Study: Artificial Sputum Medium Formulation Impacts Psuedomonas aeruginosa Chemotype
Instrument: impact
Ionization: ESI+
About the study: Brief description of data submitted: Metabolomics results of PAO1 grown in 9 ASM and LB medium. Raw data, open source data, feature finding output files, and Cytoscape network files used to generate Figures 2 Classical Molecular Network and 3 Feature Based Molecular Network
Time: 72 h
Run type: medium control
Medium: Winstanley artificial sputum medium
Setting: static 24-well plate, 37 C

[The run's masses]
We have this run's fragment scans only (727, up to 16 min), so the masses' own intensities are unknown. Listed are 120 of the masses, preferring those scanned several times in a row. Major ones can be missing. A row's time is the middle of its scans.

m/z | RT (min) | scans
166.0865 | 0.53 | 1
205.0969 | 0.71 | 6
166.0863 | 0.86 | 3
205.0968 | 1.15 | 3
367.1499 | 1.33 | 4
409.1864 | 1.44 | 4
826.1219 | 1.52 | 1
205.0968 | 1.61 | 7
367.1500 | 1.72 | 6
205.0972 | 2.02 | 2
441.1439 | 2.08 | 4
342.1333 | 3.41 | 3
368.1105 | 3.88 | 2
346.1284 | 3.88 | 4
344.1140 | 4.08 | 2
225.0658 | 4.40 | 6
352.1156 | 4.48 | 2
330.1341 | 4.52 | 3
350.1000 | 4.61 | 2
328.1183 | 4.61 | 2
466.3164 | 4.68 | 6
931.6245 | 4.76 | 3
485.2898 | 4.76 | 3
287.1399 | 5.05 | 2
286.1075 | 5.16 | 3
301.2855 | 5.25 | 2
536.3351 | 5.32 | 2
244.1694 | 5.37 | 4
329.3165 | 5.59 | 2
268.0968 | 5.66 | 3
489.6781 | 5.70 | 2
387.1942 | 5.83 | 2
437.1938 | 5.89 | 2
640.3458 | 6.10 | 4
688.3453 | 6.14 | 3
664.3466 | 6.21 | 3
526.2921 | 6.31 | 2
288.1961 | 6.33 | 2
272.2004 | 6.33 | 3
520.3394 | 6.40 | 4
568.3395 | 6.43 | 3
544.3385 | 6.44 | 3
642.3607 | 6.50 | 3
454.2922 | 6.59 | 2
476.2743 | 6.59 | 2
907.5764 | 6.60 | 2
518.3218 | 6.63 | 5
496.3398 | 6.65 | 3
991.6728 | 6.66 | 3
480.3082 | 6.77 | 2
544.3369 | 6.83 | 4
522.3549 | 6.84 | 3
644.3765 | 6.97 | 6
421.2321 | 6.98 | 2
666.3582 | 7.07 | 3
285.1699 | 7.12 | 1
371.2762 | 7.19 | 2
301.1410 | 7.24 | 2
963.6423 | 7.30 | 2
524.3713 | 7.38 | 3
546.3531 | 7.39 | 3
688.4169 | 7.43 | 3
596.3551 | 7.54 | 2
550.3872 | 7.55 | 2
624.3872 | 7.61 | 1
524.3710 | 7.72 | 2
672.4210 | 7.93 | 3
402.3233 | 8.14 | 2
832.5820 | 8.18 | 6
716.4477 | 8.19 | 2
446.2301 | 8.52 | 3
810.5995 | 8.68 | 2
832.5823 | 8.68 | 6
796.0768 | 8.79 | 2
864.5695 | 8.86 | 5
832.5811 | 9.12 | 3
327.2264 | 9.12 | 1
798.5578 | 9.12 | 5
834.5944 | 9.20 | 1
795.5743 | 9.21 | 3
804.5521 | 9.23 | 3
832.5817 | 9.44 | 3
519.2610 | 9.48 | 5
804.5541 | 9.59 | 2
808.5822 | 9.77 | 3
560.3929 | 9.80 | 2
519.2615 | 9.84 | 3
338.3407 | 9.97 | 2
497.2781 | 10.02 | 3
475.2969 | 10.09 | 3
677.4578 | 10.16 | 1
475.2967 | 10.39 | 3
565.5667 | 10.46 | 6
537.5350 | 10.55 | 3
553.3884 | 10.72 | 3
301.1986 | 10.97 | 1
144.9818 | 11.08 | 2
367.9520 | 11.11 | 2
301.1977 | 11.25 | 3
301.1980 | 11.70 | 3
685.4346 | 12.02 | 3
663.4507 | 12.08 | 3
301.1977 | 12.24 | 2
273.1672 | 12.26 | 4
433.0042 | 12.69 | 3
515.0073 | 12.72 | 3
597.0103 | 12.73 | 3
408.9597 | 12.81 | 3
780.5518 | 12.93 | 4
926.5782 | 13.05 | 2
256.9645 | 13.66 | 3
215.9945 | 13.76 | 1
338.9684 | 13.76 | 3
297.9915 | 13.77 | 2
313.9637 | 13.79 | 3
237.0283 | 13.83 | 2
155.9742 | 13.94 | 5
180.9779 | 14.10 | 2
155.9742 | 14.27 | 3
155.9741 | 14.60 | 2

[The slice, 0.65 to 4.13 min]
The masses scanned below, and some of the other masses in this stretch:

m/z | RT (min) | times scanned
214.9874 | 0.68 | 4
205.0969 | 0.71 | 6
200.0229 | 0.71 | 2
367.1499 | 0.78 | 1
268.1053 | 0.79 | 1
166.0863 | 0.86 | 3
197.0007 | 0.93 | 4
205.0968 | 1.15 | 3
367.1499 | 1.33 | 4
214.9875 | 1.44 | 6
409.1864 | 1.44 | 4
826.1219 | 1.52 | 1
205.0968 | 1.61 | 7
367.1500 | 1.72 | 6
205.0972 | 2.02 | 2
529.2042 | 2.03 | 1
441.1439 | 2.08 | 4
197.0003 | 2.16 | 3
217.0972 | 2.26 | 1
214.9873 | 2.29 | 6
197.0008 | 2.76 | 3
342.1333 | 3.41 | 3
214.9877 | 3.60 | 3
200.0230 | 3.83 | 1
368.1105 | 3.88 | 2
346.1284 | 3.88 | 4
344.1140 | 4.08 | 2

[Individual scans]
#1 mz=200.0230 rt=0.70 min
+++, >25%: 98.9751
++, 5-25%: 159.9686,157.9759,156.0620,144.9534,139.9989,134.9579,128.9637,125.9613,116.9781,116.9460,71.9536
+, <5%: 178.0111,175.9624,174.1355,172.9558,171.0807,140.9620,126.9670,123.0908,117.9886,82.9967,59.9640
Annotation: Likely inorganic or metal-containing ion.

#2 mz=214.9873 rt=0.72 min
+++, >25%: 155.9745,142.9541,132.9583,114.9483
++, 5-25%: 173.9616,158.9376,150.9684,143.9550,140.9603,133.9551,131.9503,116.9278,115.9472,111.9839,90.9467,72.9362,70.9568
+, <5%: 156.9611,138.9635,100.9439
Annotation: Likely inorganic or metal-containing ion.

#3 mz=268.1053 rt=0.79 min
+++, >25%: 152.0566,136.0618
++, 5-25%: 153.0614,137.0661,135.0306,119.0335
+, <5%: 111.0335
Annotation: Likely Adenosine, Nc1ncnc2c1ncn2C1OC(CO)C(O)C1O or a close isomer (C10H13N5O4, [M+H]+).
Peak formulas, by exact mass:
119.0335: C4H7O4+ (C6H7N5 lost)
135.0306: C5H3N4O+ (C5H11NO3 lost)
136.0618: C5H6N5+ (C5H8O4 lost)
152.0566: C5H6N5O+ (C5H8O3 lost)
Structure candidates for C10H13N5O4 [M+H]+, most likely first:
0.40 Adenosine, Nc1ncnc2c1ncn2C1OC(CO)C(O)C1O
0.60 not listed

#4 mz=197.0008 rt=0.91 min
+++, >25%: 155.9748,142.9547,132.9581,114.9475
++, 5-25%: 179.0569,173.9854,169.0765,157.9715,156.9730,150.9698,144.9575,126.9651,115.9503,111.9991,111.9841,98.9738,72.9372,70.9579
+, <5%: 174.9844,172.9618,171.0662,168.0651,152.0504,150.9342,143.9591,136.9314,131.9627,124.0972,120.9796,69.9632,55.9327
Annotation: Likely inorganic or metal-containing ion.

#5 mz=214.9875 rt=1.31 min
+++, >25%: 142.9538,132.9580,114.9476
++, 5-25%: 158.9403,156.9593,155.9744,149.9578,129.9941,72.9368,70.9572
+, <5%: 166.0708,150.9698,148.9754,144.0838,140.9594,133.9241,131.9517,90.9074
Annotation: Likely inorganic or metal-containing ion.

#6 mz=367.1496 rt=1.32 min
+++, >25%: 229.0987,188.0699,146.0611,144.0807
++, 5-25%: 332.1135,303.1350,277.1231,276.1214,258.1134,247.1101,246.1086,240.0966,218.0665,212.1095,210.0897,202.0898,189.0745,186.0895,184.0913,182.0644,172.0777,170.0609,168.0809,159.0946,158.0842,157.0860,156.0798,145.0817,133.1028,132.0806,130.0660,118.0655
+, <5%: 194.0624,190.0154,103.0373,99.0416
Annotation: Ion C17H23N2O7+, likely [M+H]+ of C17H22N2O7; structure open. This scan alone may not settle the call.
Peak formulas, by exact mass:
118.0655: C8H8N+
132.0806: C9H10N+
144.0807: C10H10N+
156.0798: C11H10N+
168.0809: C12H10N+ (C5H13NO7 lost)
188.0699: C11H10NO2+ (C6H13NO5 lost)
210.0897: C14H12NO+
218.0665: C8H12NO6+ (C9H11NO lost)
276.1214: C15H18NO4+ (C2H5NO3 lost)
332.1135: C17H18NO6+ (H2O + NH3 lost)
Structure candidates for C17H22N2O7 [M+H]+, most likely first:
0.40 1-beta-D-Glucopyranosyl-L-tryptophan, NC(Cc1cn(C2OC(CO)C(O)C(O)C2O)c2ccccc12)C(=O)O
0.03 N-(1-Deoxy-1-fructosyl)tryptophan, O=C(O)C(Cc1c[nH]c2ccccc12)NCC1(O)OC(CO)C(O)C1O
0.57 not listed

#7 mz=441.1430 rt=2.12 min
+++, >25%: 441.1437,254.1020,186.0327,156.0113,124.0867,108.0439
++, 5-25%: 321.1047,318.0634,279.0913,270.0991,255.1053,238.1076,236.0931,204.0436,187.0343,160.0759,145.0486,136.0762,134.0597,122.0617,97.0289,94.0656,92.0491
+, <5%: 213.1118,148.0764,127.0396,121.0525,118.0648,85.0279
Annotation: Likely Cc1cc(C)nc(NS(=O)(=O)c2ccc(NC3OC(CO)C(O)C(O)C3O)cc2)n1 (C18H24N4O7S, [M+H]+).
Peak formulas, by exact mass:
85.0279: C4H5O2+
92.0491: C6H6N+
94.0656: C6H8N+
97.0289: C5H5O2+
108.0439: C6H6NO+
118.0648: C8H8N+
124.0867: C6H10N3+
127.0396: C6H7O3+
134.0597: C8H8NO+
136.0762: C8H10NO+
145.0486: C6H9O4+
156.0113: C6H6NO2S+
160.0759: C10H10NO+
238.1076: C12H16NO4+
254.1020: C12H16NO5+ (C6H9N3O2S lost)
270.0991: C9H20NO6S+ (C9H5N3O lost)
279.0913: C12H15N4O2S+ (C6H10O5 lost)
318.0634: C12H16NO7S+ (C6H9N3 lost)
441.1437: precursor
Structure candidates for C18H24N4O7S [M+H]+, most likely first:
0.77 Cc1cc(C)nc(NS(=O)(=O)c2ccc(NC3OC(CO)C(O)C(O)C3O)cc2)n1
0.23 not listed

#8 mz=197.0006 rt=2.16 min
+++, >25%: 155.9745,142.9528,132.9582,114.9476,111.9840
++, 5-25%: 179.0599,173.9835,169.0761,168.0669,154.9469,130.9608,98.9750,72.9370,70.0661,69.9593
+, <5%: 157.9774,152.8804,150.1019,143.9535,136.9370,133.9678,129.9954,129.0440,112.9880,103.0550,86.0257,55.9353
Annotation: Likely inorganic or metal-containing ion.

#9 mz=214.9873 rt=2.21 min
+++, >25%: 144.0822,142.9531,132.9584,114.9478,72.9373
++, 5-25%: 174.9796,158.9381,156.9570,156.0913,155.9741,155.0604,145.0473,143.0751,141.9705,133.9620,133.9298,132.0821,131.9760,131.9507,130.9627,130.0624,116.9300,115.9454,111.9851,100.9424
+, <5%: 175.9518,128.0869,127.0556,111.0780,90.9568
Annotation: Likely inorganic or metal-containing ion.

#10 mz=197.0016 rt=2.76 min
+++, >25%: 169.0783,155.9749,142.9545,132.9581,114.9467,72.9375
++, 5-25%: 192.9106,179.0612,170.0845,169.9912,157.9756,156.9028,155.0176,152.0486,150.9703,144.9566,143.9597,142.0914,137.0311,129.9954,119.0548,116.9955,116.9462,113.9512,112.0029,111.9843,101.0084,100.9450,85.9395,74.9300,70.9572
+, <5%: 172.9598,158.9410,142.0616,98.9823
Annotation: Likely inorganic or metal-containing ion.

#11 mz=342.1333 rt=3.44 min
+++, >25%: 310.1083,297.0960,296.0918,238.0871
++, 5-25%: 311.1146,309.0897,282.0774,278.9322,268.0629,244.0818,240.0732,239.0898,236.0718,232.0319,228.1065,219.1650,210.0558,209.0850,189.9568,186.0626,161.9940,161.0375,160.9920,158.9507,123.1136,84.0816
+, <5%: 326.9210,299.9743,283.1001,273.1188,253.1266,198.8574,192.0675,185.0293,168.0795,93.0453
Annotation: Ion formula probably C19H20NO5+. This scan alone may not settle the call.

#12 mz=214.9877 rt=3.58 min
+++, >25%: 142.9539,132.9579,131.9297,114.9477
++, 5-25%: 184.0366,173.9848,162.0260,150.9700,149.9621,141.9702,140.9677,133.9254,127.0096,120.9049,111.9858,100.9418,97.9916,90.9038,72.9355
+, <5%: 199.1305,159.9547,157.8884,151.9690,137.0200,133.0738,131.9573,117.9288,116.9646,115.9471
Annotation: Likely inorganic or metal-containing ion.

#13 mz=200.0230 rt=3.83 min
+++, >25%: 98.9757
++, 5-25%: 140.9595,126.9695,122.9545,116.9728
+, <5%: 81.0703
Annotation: Likely inorganic or metal-containing ion.

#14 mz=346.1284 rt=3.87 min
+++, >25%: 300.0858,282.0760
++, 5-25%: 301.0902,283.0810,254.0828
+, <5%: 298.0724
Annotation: Ion C18H20NO6+, likely [M+H]+ of C18H19NO6; structure open.
Peak formulas, by exact mass:
282.0760: C16H12NO4+
300.0858: C16H14NO5+ (C2H6O lost)

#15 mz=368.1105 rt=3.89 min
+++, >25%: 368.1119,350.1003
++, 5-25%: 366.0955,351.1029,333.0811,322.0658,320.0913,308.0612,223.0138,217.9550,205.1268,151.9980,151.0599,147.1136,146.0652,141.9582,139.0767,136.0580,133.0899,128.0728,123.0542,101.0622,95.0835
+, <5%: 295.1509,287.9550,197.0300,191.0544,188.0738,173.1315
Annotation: Comes out with scan 14, and together they fit one molecule, C18H19NO6, as [M+H]+ there and [M+Na]+ here. The ion is then C18H19NNaO6+.
Peak formulas, by exact mass:
151.0599: C5H11O5+
173.1315: C13H17+ (C5H2NNaO6 lost)
191.0544: C7H11O6+ (C11H8NNa lost)
350.1003: C18H17NNaO5+ (H2O lost)
368.1119: precursor

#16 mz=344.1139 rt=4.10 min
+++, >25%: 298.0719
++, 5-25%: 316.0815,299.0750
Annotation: Ion C18H18NO6+, likely [M+H]+ of C18H17NO6; structure open.
Peak formulas, by exact mass:
298.0719: C16H12NO5+ (C2H6O lost)
316.0815: C16H14NO6+ (C2H4 lost)

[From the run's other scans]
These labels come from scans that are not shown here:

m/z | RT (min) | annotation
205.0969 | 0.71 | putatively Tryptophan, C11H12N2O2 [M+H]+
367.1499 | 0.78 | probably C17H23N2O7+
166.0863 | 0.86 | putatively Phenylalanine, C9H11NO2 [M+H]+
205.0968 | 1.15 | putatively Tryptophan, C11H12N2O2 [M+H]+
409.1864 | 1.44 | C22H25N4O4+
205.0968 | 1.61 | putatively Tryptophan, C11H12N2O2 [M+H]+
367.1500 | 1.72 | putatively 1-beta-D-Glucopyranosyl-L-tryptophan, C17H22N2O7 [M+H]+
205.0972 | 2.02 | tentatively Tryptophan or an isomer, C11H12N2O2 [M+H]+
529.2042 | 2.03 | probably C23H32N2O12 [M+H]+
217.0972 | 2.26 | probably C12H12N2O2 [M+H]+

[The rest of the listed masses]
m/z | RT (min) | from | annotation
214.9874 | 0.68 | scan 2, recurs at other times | probably an inorganic or metal-containing ion (perhaps background, or a peak's tail)
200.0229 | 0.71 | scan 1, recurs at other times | probably an inorganic or metal-containing ion (perhaps background, or a peak's tail)
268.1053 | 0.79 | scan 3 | likely Adenosine or an isomer, C10H13N5O4 [M+H]+
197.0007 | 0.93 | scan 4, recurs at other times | probably an inorganic or metal-containing ion (perhaps background, or a peak's tail)
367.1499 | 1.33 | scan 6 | probably C17H22N2O7 [M+H]+
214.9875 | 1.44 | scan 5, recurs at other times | probably an inorganic or metal-containing ion (perhaps background, or a peak's tail)
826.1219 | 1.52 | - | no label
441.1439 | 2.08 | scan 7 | likely Cc1cc(C)nc(NS(=O)(=O)c2ccc(NC3OC(CO)C(O)C(O)C3O)cc2)n1, C18H24N4O7S [M+H]+
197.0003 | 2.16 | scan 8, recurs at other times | probably an inorganic or metal-containing ion (perhaps background, or a peak's tail)
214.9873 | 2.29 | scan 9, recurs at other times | probably an inorganic or metal-containing ion (perhaps background, or a peak's tail)
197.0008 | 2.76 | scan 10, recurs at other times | probably an inorganic or metal-containing ion (perhaps background, or a peak's tail)
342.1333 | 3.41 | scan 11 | tentatively C19H20NO5+
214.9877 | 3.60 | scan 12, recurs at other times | probably an inorganic or metal-containing ion (perhaps background, or a peak's tail)
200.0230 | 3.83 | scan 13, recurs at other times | probably an inorganic or metal-containing ion (perhaps background, or a peak's tail)
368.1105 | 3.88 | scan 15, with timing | probably [M+Na]+ of the molecule that gives 346.1284 (C18H19NO6)
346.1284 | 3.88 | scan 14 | probably C18H19NO6 [M+H]+
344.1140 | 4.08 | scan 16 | probably C18H17NO6 [M+H]+

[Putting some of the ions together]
- At 3.88 min, 2 masses probably come from one molecule, C18H19NO6: 346.1284 [M+H]+ and 368.1105 [M+Na]+.